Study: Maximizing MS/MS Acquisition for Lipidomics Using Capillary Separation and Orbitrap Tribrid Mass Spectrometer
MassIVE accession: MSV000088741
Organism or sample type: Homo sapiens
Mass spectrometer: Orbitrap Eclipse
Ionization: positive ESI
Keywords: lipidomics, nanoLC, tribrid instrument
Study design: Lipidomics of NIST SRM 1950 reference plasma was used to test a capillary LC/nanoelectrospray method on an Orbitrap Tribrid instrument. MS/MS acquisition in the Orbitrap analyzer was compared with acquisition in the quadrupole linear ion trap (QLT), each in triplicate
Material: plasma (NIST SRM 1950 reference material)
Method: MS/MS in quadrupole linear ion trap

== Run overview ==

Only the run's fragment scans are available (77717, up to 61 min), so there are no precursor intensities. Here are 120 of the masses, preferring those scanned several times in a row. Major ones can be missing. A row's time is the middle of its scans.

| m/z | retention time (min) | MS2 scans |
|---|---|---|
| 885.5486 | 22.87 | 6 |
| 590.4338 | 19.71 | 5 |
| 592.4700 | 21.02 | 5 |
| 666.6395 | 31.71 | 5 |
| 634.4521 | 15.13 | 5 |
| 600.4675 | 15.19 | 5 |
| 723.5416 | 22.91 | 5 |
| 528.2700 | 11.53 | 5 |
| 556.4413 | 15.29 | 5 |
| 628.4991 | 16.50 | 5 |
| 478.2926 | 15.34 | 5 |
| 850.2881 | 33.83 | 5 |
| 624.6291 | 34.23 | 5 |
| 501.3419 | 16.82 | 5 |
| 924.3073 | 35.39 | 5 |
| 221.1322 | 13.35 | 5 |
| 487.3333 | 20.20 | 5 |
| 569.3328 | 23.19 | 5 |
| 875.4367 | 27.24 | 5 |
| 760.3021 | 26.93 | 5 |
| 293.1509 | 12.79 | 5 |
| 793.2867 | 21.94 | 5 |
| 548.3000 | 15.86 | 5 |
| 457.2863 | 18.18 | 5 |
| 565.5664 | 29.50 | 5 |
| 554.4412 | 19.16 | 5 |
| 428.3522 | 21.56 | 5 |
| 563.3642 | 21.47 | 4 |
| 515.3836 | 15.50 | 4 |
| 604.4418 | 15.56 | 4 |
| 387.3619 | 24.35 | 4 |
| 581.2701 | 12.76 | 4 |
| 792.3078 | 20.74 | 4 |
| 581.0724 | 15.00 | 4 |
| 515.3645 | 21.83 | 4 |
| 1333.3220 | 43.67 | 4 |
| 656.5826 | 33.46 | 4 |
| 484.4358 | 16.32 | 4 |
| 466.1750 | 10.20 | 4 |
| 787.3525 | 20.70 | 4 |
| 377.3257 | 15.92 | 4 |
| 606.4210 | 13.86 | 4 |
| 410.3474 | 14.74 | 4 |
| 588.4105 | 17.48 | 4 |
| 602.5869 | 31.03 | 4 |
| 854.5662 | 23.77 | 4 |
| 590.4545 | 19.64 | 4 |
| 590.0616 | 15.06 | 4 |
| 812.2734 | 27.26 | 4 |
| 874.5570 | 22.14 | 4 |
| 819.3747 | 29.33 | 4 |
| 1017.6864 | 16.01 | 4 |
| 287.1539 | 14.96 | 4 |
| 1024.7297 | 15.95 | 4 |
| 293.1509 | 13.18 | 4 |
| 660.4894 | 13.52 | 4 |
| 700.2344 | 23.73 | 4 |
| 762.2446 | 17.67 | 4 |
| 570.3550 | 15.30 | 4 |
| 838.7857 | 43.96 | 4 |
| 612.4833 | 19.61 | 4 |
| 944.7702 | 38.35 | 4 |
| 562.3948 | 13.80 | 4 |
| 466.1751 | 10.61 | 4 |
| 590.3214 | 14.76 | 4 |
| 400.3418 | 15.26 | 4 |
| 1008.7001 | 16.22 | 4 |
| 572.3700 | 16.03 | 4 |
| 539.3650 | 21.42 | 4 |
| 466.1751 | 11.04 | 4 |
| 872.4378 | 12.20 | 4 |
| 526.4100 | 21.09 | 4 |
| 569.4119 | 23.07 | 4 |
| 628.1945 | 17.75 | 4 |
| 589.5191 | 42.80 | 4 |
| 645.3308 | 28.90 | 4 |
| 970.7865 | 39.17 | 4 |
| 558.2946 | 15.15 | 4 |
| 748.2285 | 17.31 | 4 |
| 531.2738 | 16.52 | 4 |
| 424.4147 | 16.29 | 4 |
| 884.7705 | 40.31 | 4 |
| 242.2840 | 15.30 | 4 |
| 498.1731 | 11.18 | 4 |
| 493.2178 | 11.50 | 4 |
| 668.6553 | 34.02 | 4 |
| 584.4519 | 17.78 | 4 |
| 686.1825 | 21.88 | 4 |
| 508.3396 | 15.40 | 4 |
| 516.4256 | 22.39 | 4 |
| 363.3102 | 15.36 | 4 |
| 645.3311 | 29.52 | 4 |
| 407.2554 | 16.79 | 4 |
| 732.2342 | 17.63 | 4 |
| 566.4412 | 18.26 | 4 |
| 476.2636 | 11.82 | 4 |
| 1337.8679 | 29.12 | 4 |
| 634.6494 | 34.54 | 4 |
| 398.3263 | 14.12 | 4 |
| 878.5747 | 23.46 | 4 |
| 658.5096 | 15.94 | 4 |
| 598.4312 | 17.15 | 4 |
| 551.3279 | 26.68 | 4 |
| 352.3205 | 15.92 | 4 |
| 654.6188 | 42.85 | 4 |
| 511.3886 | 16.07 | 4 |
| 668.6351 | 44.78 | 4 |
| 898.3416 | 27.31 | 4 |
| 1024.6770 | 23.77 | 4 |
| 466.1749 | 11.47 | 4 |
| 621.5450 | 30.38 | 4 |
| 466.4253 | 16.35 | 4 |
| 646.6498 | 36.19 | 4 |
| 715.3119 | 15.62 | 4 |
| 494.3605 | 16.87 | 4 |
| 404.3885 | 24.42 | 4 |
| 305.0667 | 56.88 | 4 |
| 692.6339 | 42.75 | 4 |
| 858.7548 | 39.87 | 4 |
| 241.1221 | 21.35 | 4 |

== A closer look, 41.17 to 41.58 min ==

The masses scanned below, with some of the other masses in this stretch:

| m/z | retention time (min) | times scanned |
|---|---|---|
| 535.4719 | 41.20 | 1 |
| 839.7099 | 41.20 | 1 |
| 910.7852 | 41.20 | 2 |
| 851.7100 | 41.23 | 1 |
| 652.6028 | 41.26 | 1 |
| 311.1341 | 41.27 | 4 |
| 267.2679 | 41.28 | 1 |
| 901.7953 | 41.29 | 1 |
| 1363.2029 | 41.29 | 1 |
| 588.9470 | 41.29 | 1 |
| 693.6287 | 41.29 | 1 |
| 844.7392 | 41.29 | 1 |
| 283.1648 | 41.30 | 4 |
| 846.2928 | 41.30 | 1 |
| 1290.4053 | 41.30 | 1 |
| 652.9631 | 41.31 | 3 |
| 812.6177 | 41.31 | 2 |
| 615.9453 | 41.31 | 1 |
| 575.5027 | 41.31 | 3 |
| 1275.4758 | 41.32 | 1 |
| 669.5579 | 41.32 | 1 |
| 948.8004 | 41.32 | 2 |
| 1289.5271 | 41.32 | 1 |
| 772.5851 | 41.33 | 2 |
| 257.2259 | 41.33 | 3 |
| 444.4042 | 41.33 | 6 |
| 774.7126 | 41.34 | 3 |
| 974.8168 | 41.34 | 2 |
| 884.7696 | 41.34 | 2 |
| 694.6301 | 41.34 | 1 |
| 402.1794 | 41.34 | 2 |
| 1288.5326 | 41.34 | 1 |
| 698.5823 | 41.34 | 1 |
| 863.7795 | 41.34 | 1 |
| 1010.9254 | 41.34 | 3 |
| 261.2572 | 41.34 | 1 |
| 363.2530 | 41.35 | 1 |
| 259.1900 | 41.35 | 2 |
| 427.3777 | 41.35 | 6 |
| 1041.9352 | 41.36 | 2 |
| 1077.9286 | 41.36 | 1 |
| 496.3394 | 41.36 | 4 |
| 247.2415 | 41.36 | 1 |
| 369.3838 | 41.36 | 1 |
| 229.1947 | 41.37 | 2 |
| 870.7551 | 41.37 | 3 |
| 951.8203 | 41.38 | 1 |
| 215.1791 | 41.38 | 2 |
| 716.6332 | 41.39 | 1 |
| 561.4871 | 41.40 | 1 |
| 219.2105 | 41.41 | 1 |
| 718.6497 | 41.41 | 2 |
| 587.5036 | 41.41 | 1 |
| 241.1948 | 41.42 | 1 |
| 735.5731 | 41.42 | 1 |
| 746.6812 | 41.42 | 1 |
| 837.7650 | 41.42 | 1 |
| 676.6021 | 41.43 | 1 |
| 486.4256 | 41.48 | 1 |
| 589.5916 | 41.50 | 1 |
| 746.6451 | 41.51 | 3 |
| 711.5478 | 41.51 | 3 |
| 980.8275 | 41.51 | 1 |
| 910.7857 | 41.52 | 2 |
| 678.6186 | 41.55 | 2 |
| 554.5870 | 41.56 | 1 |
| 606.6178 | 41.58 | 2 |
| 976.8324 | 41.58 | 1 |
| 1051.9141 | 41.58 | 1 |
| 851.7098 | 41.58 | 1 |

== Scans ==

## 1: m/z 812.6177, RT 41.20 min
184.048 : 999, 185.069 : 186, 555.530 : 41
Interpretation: Tentative composition C46H87NO8P+. A better scan would help confirm this. Confidence 0.73.

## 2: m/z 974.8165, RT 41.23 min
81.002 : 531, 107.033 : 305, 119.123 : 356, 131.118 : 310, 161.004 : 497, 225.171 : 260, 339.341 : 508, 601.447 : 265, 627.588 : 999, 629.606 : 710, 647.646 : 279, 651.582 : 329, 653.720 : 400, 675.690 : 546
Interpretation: Composition C63H108NO6+; not identified further.

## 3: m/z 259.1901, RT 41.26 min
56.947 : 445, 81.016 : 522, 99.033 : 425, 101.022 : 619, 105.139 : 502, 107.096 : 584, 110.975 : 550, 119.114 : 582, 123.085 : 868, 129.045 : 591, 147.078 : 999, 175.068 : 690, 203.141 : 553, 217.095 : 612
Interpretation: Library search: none. No formula scored well.

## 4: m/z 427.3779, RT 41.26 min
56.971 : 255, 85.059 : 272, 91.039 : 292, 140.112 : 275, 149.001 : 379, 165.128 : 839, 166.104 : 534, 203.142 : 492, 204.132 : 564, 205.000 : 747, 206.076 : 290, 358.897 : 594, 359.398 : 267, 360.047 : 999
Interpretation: Composition C26H51O4+; not identified further. A better scan would help confirm this. Some main peaks are unassigned, so the spectrum may be mixed.

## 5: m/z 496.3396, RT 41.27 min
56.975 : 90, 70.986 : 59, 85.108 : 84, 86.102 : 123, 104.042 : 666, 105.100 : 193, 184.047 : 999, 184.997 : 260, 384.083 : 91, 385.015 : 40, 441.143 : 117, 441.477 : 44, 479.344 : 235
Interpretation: Tentative composition C24H51NO7P+. A better scan would help confirm this. Some main peaks are unassigned, so the spectrum may be mixed.

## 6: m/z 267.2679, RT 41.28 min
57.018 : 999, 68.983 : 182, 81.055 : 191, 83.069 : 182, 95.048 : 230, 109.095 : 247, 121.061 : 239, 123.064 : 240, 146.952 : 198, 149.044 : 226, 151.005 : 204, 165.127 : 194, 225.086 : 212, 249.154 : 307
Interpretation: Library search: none. No formula scored well.

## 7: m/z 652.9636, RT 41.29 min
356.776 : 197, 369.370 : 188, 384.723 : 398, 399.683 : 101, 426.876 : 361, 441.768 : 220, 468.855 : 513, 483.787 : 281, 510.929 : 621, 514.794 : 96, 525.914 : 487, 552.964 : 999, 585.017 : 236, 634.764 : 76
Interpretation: Reads as inorganic or metal-containing ion. Confidence 0.65.

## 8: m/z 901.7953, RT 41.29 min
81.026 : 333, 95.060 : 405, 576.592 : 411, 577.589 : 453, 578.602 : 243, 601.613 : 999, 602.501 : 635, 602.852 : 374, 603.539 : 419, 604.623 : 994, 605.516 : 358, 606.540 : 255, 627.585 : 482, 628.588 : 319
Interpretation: Tentative composition C56H105N2O6+. This ion alone may not settle the call.

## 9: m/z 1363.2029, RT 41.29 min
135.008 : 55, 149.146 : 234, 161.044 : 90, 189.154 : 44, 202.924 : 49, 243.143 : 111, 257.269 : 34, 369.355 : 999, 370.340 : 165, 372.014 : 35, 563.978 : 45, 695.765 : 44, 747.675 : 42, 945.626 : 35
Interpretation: Composition C94H156NO4+; not identified further. This ion alone may not settle the call.

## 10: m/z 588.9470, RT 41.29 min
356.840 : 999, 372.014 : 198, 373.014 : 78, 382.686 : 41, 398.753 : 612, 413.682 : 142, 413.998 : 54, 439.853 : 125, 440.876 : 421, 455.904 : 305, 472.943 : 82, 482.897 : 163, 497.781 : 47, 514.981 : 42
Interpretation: Reads as inorganic or metal-containing ion. Confidence 0.65.

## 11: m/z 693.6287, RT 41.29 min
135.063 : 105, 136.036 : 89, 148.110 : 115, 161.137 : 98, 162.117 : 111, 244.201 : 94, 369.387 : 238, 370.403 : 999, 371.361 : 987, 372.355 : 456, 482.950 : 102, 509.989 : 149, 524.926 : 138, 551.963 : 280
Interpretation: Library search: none. No formula scored well.

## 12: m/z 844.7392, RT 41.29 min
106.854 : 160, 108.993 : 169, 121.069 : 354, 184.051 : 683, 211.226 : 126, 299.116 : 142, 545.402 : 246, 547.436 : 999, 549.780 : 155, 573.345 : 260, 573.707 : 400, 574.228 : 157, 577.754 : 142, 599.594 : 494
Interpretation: Tentative composition C53H98NO6+.

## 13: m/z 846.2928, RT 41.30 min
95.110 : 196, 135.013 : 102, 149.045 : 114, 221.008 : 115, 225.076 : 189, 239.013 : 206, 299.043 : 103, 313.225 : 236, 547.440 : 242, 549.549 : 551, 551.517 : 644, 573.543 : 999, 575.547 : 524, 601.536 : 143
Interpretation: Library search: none. No formula scored well.

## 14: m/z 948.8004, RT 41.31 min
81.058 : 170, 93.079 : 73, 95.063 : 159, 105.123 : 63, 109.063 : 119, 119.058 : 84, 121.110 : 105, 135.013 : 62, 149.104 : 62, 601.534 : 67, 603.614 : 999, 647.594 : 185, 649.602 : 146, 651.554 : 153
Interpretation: Tentative composition C61H106NO6+.

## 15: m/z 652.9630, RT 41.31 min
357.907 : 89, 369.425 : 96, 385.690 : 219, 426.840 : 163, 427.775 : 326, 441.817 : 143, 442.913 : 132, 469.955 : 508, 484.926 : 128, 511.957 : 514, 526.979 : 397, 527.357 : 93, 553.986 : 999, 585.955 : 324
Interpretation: Reads as inorganic or metal-containing ion. Confidence 0.65.

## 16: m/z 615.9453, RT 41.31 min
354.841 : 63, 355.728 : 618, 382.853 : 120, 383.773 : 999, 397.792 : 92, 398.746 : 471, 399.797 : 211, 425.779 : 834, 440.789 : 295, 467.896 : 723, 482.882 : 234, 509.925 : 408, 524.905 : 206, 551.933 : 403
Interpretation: Reads as inorganic or metal-containing ion. Confidence 0.65.

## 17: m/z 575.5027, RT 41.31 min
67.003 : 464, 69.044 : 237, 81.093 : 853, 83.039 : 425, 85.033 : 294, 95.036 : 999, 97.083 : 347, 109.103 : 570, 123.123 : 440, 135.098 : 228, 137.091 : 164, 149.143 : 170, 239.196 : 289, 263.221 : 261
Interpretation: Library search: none. No formula scored well.

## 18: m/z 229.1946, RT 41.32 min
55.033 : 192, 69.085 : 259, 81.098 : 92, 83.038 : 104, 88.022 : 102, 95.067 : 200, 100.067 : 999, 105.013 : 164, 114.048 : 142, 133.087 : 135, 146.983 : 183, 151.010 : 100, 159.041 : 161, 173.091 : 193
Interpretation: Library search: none. No formula scored well.

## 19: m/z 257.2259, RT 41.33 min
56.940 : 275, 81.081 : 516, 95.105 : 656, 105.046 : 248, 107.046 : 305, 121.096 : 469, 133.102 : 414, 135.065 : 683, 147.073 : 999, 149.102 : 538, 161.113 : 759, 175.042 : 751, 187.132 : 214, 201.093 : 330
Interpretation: Tentative composition C19H29+. A better scan would help confirm this. Some main peaks are unassigned, so the spectrum may be mixed.

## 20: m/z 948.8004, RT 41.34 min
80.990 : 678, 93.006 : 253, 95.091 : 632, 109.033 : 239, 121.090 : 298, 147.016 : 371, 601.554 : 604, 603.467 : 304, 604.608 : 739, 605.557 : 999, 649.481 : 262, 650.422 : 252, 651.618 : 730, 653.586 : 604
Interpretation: Tentative composition C61H106NO6+.

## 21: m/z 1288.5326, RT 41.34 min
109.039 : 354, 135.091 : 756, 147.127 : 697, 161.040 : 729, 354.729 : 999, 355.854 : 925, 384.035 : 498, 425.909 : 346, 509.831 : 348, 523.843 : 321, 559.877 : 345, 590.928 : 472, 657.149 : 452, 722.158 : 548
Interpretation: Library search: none. No formula scored well.

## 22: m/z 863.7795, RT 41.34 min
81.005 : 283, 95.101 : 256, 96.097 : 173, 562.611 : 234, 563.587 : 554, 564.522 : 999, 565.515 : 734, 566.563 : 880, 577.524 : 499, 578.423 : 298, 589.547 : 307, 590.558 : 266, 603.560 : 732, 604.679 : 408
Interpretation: Tentative composition C53H103N2O6+. This ion alone may not settle the call.

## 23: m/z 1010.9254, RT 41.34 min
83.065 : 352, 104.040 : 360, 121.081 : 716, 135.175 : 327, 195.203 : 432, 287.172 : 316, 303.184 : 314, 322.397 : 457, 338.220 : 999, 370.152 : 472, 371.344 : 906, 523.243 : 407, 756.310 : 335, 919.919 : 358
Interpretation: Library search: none. No formula scored well.

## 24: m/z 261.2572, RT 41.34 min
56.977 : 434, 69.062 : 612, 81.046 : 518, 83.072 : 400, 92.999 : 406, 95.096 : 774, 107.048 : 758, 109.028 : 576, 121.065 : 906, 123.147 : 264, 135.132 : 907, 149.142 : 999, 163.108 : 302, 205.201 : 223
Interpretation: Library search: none. No formula scored well.

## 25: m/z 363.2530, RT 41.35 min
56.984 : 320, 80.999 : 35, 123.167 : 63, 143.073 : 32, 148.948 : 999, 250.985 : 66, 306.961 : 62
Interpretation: Tentative composition C22H35O4+. Some main peaks are unassigned, so the spectrum may be mixed.

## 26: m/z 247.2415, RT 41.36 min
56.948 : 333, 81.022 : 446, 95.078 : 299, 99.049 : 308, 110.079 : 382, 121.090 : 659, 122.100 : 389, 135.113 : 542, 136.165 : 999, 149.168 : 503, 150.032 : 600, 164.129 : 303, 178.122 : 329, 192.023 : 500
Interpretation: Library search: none. No formula scored well.

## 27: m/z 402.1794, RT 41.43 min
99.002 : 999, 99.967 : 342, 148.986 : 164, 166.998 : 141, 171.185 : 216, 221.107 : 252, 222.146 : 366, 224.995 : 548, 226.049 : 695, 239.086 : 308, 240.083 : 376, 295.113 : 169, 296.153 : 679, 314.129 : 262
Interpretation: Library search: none. No formula scored well.

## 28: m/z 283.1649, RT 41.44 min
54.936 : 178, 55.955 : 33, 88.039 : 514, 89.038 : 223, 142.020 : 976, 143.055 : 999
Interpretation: Tentative composition C14H23N2O4+. A better scan would help confirm this. Some main peaks are unassigned, so the spectrum may be mixed.

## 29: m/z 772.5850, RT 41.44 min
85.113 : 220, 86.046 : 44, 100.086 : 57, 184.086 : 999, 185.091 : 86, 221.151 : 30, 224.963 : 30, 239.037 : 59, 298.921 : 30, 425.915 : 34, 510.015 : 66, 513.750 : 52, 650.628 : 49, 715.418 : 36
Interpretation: Tentative composition C43H83NO8P+. Confidence 0.64. Likely class: Glycerophospholipids.

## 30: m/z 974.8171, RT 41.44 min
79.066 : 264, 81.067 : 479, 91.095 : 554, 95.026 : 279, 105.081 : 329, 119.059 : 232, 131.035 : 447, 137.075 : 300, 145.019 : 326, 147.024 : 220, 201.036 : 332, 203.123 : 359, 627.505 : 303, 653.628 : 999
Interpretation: Tentative composition C63H108NO6+. Some main peaks are unassigned, so the spectrum may be mixed.

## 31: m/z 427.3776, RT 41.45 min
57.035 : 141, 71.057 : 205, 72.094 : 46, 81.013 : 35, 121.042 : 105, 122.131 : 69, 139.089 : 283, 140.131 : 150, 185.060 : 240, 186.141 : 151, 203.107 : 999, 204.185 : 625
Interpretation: Tentative composition C26H51O4+. This ion alone may not settle the call. Some main peaks are unassigned, so the spectrum may be mixed.

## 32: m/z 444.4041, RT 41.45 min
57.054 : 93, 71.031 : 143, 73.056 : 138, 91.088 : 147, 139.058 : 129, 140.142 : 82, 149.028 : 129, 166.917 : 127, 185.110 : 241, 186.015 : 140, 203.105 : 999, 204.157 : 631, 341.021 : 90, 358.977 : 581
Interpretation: Tentative composition C26H54NO4+. A better scan would help confirm this. Some main peaks are unassigned, so the spectrum may be mixed.

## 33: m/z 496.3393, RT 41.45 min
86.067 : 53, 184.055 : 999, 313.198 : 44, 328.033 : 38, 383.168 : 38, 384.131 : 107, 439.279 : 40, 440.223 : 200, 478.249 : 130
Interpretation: Tentative composition C24H51NO7P+. A better scan would help confirm this. Some main peaks are unassigned, so the spectrum may be mixed.

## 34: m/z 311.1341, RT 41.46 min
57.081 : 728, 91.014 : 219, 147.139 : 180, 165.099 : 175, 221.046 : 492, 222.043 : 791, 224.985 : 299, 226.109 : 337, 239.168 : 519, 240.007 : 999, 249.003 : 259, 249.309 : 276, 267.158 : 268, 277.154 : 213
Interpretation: Reads as siloxane background ion. A better scan would help confirm this. Confidence 0.93.

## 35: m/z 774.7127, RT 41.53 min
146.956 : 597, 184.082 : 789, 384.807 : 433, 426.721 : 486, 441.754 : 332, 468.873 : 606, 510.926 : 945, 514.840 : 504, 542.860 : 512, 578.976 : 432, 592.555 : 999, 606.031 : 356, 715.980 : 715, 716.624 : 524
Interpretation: Tentative composition C53H92NO2+. Some main peaks are unassigned, so the spectrum may be mixed.

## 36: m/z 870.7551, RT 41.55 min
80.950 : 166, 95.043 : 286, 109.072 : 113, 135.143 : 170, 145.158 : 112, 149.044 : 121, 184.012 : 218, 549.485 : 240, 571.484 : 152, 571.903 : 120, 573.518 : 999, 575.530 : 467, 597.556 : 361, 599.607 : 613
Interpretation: Tentative composition C55H100NO6+.

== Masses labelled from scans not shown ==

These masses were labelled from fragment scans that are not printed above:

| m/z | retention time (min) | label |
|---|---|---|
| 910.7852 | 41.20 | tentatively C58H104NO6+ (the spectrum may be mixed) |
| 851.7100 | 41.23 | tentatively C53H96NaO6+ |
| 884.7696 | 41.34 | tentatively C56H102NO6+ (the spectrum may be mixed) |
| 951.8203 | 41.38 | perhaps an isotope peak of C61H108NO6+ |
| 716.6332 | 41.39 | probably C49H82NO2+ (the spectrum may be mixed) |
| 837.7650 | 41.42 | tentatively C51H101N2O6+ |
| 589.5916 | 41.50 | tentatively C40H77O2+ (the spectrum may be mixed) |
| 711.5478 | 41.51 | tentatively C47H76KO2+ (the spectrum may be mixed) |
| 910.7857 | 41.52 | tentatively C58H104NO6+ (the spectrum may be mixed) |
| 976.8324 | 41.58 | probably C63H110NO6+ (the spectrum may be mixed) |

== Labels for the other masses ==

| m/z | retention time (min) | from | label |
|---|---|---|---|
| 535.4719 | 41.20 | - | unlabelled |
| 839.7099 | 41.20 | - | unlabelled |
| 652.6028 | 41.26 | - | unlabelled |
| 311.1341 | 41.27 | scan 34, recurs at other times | probably a siloxane background ion (perhaps background, or a peak's tail) |
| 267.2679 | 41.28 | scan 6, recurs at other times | unlabelled (perhaps background, or a peak's tail) |
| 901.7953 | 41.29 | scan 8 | tentatively C56H105N2O6+ |
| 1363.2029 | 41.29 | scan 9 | probably C94H156NO4+ |
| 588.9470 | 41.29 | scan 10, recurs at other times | probably an inorganic or metal-containing ion (perhaps background, or a peak's tail) |
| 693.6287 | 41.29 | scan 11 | unlabelled |
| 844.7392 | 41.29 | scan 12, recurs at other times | tentatively C53H98NO6+ (perhaps background, or a peak's tail) |
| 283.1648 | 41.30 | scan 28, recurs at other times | tentatively C14H23N2O4+ (the spectrum may be mixed) (perhaps background, or a peak's tail) |
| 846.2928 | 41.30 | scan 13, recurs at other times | unlabelled (perhaps background, or a peak's tail) |
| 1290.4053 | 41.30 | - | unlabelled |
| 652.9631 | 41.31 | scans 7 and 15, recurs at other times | probably an inorganic or metal-containing ion (perhaps background, or a peak's tail) |
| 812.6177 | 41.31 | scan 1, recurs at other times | tentatively C46H87NO8P+ (perhaps background, or a peak's tail) |
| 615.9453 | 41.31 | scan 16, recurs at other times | probably an inorganic or metal-containing ion (perhaps background, or a peak's tail) |
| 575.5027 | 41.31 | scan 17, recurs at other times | unlabelled (perhaps background, or a peak's tail) |
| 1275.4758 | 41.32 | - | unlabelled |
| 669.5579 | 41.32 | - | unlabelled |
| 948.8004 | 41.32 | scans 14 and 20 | tentatively C61H106NO6+ |
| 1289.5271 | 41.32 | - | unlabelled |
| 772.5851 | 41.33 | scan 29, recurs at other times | tentatively C43H83NO8P+ (perhaps background, or a peak's tail) |
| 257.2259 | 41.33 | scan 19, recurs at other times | tentatively C19H29+ (the spectrum may be mixed) (perhaps background, or a peak's tail) |
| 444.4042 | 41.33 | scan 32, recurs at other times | tentatively C26H54NO4+ (the spectrum may be mixed) (perhaps background, or a peak's tail) |
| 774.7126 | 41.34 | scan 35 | tentatively C53H92NO2+ (the spectrum may be mixed) |
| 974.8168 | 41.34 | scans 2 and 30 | probably C63H108NO6+ |
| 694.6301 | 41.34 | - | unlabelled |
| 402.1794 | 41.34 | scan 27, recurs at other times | unlabelled (perhaps background, or a peak's tail) |
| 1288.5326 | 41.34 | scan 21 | unlabelled |
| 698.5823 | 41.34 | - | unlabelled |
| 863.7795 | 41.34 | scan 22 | tentatively C53H103N2O6+ |
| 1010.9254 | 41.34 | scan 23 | unlabelled |
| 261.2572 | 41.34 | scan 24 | unlabelled |
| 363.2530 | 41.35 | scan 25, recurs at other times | tentatively C22H35O4+ (the spectrum may be mixed) (perhaps background, or a peak's tail) |
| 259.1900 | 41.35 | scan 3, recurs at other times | unlabelled (perhaps background, or a peak's tail) |
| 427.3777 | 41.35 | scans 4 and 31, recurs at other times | probably C26H51O4+ (the spectrum may be mixed) (perhaps background, or a peak's tail) |
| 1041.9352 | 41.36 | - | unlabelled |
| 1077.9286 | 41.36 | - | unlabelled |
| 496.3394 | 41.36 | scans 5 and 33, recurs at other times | tentatively C24H51NO7P+ (the spectrum may be mixed) (perhaps background, or a peak's tail) |
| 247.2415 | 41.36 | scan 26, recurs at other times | unlabelled (perhaps background, or a peak's tail) |
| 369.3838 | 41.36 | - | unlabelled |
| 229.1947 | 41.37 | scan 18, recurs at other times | unlabelled (perhaps background, or a peak's tail) |
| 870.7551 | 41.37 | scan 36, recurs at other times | tentatively C55H100NO6+ (perhaps background, or a peak's tail) |
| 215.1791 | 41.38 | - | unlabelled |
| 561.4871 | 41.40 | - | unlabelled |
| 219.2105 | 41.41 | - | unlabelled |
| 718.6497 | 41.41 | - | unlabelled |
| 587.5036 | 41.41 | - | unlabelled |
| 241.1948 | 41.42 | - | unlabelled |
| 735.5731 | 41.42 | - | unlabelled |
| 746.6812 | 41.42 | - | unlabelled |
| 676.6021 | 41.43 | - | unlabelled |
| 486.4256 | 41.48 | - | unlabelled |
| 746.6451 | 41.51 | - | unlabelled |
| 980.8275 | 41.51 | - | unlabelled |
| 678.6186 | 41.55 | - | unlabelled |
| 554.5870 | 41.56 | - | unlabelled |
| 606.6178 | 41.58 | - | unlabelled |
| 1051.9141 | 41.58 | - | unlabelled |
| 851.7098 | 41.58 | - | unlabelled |